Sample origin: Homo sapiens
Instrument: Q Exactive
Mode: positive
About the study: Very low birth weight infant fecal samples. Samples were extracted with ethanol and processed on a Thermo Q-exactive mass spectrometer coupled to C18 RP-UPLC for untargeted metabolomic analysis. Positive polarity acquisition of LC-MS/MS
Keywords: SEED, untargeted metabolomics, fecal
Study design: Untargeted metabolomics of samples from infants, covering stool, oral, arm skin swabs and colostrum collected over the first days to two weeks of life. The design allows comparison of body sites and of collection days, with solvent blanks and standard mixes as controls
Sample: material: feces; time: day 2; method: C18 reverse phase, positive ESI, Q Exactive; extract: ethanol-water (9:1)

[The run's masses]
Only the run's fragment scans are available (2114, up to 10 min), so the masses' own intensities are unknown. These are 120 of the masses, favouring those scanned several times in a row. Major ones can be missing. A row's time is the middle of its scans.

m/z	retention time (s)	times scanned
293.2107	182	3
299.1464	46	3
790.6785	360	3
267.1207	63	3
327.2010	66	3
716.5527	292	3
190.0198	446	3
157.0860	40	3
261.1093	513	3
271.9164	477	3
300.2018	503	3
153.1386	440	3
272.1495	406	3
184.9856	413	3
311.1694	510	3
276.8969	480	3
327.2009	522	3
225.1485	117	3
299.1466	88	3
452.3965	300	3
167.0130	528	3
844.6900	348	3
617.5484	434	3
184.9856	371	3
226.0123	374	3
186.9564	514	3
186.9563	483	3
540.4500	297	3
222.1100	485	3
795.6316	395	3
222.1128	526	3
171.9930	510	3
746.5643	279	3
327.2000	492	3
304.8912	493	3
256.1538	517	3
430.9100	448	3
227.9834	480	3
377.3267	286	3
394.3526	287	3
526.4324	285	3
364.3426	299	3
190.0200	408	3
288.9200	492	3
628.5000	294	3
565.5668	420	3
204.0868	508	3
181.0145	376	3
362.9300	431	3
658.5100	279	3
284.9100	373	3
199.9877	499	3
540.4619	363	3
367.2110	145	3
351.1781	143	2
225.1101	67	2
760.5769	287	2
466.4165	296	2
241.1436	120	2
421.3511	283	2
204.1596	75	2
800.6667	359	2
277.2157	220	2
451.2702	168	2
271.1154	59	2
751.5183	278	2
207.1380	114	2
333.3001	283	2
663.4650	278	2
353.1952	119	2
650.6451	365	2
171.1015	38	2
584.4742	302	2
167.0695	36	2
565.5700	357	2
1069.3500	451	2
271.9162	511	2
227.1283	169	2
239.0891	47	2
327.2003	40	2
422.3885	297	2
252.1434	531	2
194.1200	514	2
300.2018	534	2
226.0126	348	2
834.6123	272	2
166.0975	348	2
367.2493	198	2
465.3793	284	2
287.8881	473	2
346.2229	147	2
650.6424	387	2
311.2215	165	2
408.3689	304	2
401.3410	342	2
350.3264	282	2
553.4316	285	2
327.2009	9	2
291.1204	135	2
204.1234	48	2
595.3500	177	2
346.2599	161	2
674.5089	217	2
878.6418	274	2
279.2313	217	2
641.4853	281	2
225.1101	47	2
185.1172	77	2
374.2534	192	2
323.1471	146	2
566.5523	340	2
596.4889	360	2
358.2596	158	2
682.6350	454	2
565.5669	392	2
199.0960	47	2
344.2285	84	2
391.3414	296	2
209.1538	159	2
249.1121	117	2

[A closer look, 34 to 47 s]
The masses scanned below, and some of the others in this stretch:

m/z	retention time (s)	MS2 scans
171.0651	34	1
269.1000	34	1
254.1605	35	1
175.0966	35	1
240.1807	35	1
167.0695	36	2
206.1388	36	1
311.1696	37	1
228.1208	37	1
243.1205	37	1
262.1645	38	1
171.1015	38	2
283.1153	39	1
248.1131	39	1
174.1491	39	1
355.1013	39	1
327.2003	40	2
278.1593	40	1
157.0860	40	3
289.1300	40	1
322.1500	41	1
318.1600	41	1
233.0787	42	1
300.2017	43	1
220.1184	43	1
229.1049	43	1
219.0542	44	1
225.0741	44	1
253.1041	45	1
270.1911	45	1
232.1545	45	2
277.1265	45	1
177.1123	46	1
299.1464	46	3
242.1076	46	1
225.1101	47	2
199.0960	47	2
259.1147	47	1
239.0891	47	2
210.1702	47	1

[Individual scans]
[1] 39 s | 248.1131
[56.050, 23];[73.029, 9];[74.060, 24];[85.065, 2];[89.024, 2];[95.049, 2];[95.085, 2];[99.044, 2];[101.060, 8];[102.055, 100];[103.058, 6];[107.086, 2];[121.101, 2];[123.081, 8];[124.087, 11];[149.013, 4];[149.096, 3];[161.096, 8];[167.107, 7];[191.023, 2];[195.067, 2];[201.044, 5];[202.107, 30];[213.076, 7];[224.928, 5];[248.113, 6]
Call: Best ion formula, uncertain: C10H18NO6+. Estimated probability 0.69. Likely class: Carboxylic acids and derivatives.
Peak assignments:
248.113: C10H18NO6+ precursor
213.076: C10H13O5+ (loss of H2O + NH3)
202.107: C9H16NO4+ (loss of CH2O2)
123.081: C8H11O+
102.055: C4H8NO2+
101.060: C5H9O2+
74.060: C3H8NO+
73.029: C3H5O2+
56.050: C3H6N+

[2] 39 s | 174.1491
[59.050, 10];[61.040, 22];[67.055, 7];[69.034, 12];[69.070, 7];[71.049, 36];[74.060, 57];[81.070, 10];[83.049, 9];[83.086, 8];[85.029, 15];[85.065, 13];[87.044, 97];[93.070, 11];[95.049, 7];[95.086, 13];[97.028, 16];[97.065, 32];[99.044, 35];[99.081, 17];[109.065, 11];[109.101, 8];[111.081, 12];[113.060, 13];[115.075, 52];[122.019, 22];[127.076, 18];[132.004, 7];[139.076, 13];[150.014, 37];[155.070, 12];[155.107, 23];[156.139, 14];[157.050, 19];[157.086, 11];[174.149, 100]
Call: [M+H]+ of C9H19NO2; best candidate, uncertain: CC1(C)CC(O)CC(C)(C)N1O. Estimated probability 0.55.
Peak assignments:
174.149: C9H20NO2+ precursor
156.139: C9H18NO+ (loss of H2O)
115.075: C6H11O2+ (loss of C3H9N)
111.081: C7H11O+
109.101: C8H13+
99.081: C6H11O+ (loss of C3H9NO)
97.065: C6H9O+
95.086: C7H11+
95.049: C6H7O+
93.070: C7H9+
87.044: C4H7O2+ (loss of C5H13N)
85.065: C5H9O+ (loss of C4H11NO)
85.029: C4H5O2+
83.086: C6H11+ (loss of C3H9NO2)
83.049: C5H7O+
81.070: C6H9+
74.060: C3H8NO+
71.049: C4H7O+
69.070: C5H9+
69.034: C4H5O+
67.055: C5H7+
59.050: C3H7O+
Candidates for C9H19NO2 [M+H]+, with the chance of each:
CC1(C)CC(O)CC(C)(C)N1O, p=0.55
3,3,7,7-tetramethyloxazepan-5-ol, CC1(C)CC(O)CC(C)(C)ON1, p=0.03
other, p=0.42

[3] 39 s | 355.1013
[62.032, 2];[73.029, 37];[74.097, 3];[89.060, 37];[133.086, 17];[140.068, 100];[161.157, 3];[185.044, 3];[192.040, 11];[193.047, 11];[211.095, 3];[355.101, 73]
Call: Best ion formula, uncertain: C14H20NaO9+. Estimated probability 0.82.
Peak assignments:
355.101: C14H20NaO9+ precursor
193.047: C8H10NaO4+
192.040: C8H9NaO4+•
133.086: C6H13O3+
89.060: C4H9O2+
73.029: C3H5O2+

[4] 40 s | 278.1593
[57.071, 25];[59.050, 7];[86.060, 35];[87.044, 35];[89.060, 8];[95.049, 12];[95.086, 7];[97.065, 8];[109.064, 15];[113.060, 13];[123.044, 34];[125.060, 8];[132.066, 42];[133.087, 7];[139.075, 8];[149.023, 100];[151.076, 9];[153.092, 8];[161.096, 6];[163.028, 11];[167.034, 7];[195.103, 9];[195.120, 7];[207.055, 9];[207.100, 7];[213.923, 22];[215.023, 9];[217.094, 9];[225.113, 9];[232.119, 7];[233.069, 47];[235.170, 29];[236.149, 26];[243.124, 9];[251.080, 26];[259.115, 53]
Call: Best ion formula, uncertain: C12H24NO6+. Estimated probability 0.81.
Peak assignments:
243.124: C12H19O5+ (loss of H2O + NH3)
236.149: C10H22NO5+ (loss of C2H2O)
232.119: C10H18NO5+ (loss of C2H6O)
225.113: C12H17O4+ (loss of 2 H2O + NH3)
195.103: C11H15O3+
161.096: C11H13O+
153.092: C9H13O2+
151.076: C9H11O2+
149.023: C8H5O3+
139.075: C8H11O2+
133.087: C6H13O3+
125.060: C7H9O2+
123.044: C7H7O2+
113.060: C6H9O2+
109.064: C7H9O+
97.065: C6H9O+
95.086: C7H11+
95.049: C6H7O+
89.060: C4H9O2+
87.044: C4H7O2+
59.050: C3H7O+
57.071: C4H9+

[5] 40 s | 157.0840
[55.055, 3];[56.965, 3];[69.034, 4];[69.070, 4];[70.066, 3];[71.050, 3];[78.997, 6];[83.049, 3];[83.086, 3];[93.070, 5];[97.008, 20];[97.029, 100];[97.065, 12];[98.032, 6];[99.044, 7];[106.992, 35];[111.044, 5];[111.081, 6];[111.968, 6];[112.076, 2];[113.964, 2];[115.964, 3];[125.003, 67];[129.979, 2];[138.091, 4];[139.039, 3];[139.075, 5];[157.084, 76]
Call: Best ion formula, uncertain: C6H14NaO3+. Much of the strong signal is not assigned to this ion.

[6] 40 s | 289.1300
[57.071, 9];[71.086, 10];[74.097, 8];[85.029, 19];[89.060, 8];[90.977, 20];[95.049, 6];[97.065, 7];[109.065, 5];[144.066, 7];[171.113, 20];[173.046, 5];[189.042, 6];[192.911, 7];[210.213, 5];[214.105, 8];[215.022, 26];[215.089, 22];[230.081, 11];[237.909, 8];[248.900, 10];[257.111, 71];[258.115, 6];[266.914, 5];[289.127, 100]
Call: Fragments with one fitting formula: 144.066 C6H10NO3+, 89.060 C4H9O2+, 85.029 C4H5O2+, 74.097 C4H12N+, 71.086 C5H11+, 57.071 C4H9+.

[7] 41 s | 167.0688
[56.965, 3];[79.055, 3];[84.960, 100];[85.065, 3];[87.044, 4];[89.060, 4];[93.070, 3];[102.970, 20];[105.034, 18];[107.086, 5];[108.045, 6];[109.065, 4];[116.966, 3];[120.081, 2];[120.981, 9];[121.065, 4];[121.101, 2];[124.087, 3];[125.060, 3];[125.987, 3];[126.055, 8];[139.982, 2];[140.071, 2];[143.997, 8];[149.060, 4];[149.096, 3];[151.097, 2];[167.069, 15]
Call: Best ion formula, uncertain: C7H12NaO3+. Much of the strong signal is not assigned to this ion.

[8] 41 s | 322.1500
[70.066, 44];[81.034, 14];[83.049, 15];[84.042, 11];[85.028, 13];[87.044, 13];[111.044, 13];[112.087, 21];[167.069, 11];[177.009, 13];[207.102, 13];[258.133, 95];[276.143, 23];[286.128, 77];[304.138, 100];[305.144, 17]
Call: Best ion formula, uncertain: C13H24NO8+. This scan alone may not settle the call. Estimated probability 0.78.
Peak assignments:
304.138: C13H22NO7+ (loss of H2O)
286.128: C13H20NO6+ (loss of 2 H2O)
276.143: C12H22NO6+ (loss of CH2O2)
258.133: C12H20NO5+ (loss of CH2O2 + H2O)
207.102: C12H15O3+
167.069: C9H11O3+
111.044: C6H7O2+
87.044: C4H7O2+
85.028: C4H5O2+
83.049: C5H7O+
81.034: C5H5O+
70.066: C4H8N+

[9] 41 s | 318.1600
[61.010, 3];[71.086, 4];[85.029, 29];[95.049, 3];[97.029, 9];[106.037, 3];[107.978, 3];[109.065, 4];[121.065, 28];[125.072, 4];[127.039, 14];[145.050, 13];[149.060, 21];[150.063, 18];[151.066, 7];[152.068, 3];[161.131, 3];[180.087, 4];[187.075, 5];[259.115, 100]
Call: Fragments with one fitting formula: 97.029 C5H5O2+, 85.029 C4H5O2+.

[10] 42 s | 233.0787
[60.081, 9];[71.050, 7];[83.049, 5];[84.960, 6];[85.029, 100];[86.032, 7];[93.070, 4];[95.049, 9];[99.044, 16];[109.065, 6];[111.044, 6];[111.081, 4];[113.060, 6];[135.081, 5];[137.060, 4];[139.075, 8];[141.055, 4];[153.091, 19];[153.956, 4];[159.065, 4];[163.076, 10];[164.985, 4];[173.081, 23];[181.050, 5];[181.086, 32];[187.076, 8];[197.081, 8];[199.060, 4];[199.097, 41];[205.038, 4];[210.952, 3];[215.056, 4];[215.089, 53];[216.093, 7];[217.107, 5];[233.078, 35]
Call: Best ion formula, uncertain: C11H14NaO4+. The call may need more than this one scan. Estimated probability 0.74.
Peak assignments:
233.078: C11H14NaO4+ precursor
197.081: C10H13O4+ (loss of CHNa)
181.086: C10H13O3+ (loss of CHNaO)
181.050: C9H9O4+ (loss of C2H5Na)
173.081: C8H13O4+ (loss of C3HNa)
163.076: C10H11O2+ (loss of CH3NaO2)
159.065: C7H11O4+ (loss of C4H3Na)
153.091: C9H13O2+ (loss of C2HNaO2)
141.055: C7H9O3+ (loss of C4H5NaO)
139.075: C8H11O2+ (loss of C3H3NaO2)
135.081: C9H11O+ (loss of C2H3NaO3)
113.060: C6H9O2+
111.081: C7H11O+
111.044: C6H7O2+
109.065: C7H9O+
99.044: C5H7O2+
95.049: C6H7O+
85.029: C4H5O2+
83.049: C5H7O+
71.050: C4H7O+

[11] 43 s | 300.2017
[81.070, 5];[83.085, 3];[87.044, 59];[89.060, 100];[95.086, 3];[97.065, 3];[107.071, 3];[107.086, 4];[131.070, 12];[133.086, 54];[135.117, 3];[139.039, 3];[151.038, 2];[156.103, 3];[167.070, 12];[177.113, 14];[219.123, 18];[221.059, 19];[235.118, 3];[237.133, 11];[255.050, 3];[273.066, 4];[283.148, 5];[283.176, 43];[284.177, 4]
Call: Likely Hexaethylene glycol, OCCOCCOCCOCCOCCOCCO (C12H26O7, [M+NH4]+). Estimated probability 0.88. Likely class: Organooxygen compounds.
Peak assignments:
283.176: C12H27O7+ (loss of NH3)
237.133: C10H21O6+
219.123: C10H19O5+
133.086: C6H13O3+
131.070: C6H11O3+
89.060: C4H9O2+
87.044: C4H7O2+
81.070: C6H9+
Candidates for C12H26O7 [M+NH4]+, with the chance of each:
Hexaethylene glycol, OCCOCCOCCOCCOCCOCCO, p=0.88
other, p=0.12

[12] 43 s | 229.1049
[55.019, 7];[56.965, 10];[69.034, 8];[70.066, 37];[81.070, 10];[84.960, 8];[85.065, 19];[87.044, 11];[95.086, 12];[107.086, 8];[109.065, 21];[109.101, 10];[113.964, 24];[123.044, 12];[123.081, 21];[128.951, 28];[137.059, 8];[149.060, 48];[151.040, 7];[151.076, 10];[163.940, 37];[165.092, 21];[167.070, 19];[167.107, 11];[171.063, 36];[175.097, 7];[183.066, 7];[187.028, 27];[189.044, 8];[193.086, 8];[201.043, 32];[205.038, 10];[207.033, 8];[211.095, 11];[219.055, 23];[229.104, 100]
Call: Neutral losses: H2O to 211.095. Fragments with one fitting formula: 87.044 C4H7O2+, 70.066 C4H8N+. Commonly read as 70.066 (proline immonium), though other structures fit.

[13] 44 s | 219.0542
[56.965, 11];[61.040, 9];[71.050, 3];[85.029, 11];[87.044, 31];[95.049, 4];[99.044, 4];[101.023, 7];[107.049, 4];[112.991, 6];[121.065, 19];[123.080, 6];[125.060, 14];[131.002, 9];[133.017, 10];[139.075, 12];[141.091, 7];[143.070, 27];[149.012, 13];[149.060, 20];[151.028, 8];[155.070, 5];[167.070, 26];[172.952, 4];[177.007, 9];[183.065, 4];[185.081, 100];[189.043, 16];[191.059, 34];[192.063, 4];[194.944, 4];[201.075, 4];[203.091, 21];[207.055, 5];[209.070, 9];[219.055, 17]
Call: Likely calcium adduct ion: CaC7H15O5+. This scan alone may not settle the call. Estimated probability 0.95.

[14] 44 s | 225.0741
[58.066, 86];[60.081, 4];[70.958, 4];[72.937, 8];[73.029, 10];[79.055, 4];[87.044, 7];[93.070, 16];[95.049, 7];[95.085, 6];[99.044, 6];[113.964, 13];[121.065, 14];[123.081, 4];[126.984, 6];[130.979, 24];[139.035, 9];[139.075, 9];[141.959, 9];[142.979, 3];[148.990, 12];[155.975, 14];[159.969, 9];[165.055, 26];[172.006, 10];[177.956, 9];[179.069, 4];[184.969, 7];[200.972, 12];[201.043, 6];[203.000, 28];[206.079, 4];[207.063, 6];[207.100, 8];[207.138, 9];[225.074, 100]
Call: Best ion formula, uncertain: C9H14NaO5+. This scan alone may not settle the call.

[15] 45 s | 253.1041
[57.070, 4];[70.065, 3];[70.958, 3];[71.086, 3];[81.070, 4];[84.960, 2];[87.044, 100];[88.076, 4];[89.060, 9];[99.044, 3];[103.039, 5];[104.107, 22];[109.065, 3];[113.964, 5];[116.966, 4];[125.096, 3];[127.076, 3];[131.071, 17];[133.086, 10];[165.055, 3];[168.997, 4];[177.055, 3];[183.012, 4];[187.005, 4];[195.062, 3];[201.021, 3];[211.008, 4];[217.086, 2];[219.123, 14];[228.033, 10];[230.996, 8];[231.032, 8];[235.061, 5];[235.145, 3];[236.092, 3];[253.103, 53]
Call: Fragments with one fitting formula: 103.039 C4H7O3+, 89.060 C4H9O2+, 87.044 C4H7O2+.

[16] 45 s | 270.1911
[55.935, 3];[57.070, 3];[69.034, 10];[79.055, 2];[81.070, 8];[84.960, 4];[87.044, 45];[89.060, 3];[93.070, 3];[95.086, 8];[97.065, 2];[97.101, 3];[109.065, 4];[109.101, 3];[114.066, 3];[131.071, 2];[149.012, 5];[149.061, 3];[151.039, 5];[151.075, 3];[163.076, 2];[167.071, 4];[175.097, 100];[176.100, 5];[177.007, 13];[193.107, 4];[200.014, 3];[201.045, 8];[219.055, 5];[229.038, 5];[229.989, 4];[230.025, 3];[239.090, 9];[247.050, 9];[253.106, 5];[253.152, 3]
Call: Best ion formula, uncertain: C11H28NO6+. Estimated probability 0.65.
Peak assignments:
193.107: C8H17O5+
175.097: C8H15O4+
95.086: C7H11+
87.044: C4H7O2+
81.070: C6H9+
69.034: C4H5O+

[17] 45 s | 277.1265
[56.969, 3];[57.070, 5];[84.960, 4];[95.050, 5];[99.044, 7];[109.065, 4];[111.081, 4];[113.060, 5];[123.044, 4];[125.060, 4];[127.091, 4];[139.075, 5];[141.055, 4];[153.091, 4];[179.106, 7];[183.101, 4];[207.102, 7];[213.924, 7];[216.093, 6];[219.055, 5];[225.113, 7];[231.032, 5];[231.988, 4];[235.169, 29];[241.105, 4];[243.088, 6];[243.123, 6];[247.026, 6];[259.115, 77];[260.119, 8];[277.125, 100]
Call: Ion C10H22NaO7+, likely [M+Na]+ of C10H22O7; structure open. This scan alone may not settle the call. Estimated probability 0.79.
Peak assignments:
277.125: C10H22NaO7+ precursor
259.115: C10H20NaO6+ (loss of H2O)
183.101: C10H15O3+
153.091: C9H13O2+
141.055: C7H9O3+
139.075: C8H11O2+
125.060: C7H9O2+
123.044: C7H7O2+
113.060: C6H9O2+
111.081: C7H11O+
109.065: C7H9O+
99.044: C5H7O2+
95.050: C6H7O+
57.070: C4H9+

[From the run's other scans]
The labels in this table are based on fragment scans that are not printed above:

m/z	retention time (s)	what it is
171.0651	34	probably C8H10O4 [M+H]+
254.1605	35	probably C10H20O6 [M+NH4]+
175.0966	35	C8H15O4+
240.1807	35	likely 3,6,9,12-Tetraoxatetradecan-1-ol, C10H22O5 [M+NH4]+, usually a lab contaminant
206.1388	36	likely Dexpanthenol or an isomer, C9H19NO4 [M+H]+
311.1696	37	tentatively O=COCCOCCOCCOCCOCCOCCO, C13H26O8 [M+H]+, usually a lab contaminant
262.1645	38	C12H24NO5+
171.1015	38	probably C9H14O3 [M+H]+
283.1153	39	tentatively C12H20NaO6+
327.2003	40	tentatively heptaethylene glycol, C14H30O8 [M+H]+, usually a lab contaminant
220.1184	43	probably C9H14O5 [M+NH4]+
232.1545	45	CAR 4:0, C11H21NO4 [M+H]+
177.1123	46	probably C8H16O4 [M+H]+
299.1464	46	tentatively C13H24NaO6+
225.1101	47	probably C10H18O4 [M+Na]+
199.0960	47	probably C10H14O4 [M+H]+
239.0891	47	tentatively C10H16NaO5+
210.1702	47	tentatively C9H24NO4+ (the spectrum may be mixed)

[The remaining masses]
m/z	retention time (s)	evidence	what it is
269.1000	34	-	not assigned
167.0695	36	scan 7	tentatively C7H12NaO3+ (the spectrum may be mixed)
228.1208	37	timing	probably [M+Na]+ of the molecule that gives 206.1388 (likely Dexpanthenol or an isomer)
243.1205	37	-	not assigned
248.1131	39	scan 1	tentatively C10H18NO6+
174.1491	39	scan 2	tentatively CC1(C)CC(O)CC(C)(C)N1O, C9H19NO2 [M+H]+
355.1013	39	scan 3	tentatively C14H20NaO9+
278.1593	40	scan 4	tentatively C12H24NO6+
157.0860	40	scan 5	tentatively C6H14NaO3+ (the spectrum may be mixed)
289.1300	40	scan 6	not assigned
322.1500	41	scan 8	tentatively C13H24NO8+
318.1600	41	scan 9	not assigned
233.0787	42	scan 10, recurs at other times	tentatively C11H14NaO4+ (perhaps background, or a peak's tail)
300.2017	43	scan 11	likely Hexaethylene glycol, C12H26O7 [M+NH4]+, usually a lab contaminant
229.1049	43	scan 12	not assigned
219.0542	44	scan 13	probably a calcium adduct ion
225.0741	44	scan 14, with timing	probably [M+Na]+ of the molecule that gives 220.1184 (C9H14O5)
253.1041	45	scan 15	not assigned
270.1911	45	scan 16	tentatively C11H28NO6+
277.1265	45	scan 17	probably C10H22O7 [M+Na]+
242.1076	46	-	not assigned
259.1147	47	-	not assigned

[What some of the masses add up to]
- At 36 s, 2 masses probably come from one molecule, likely Dexpanthenol or an isomer (C9H19NO4): 206.1388 [M+H]+ and 228.1208 [M+Na]+.
- At 43 s, 2 masses probably come from one molecule, C9H14O5: 220.1184 [M+NH4]+ and 225.0741 [M+Na]+.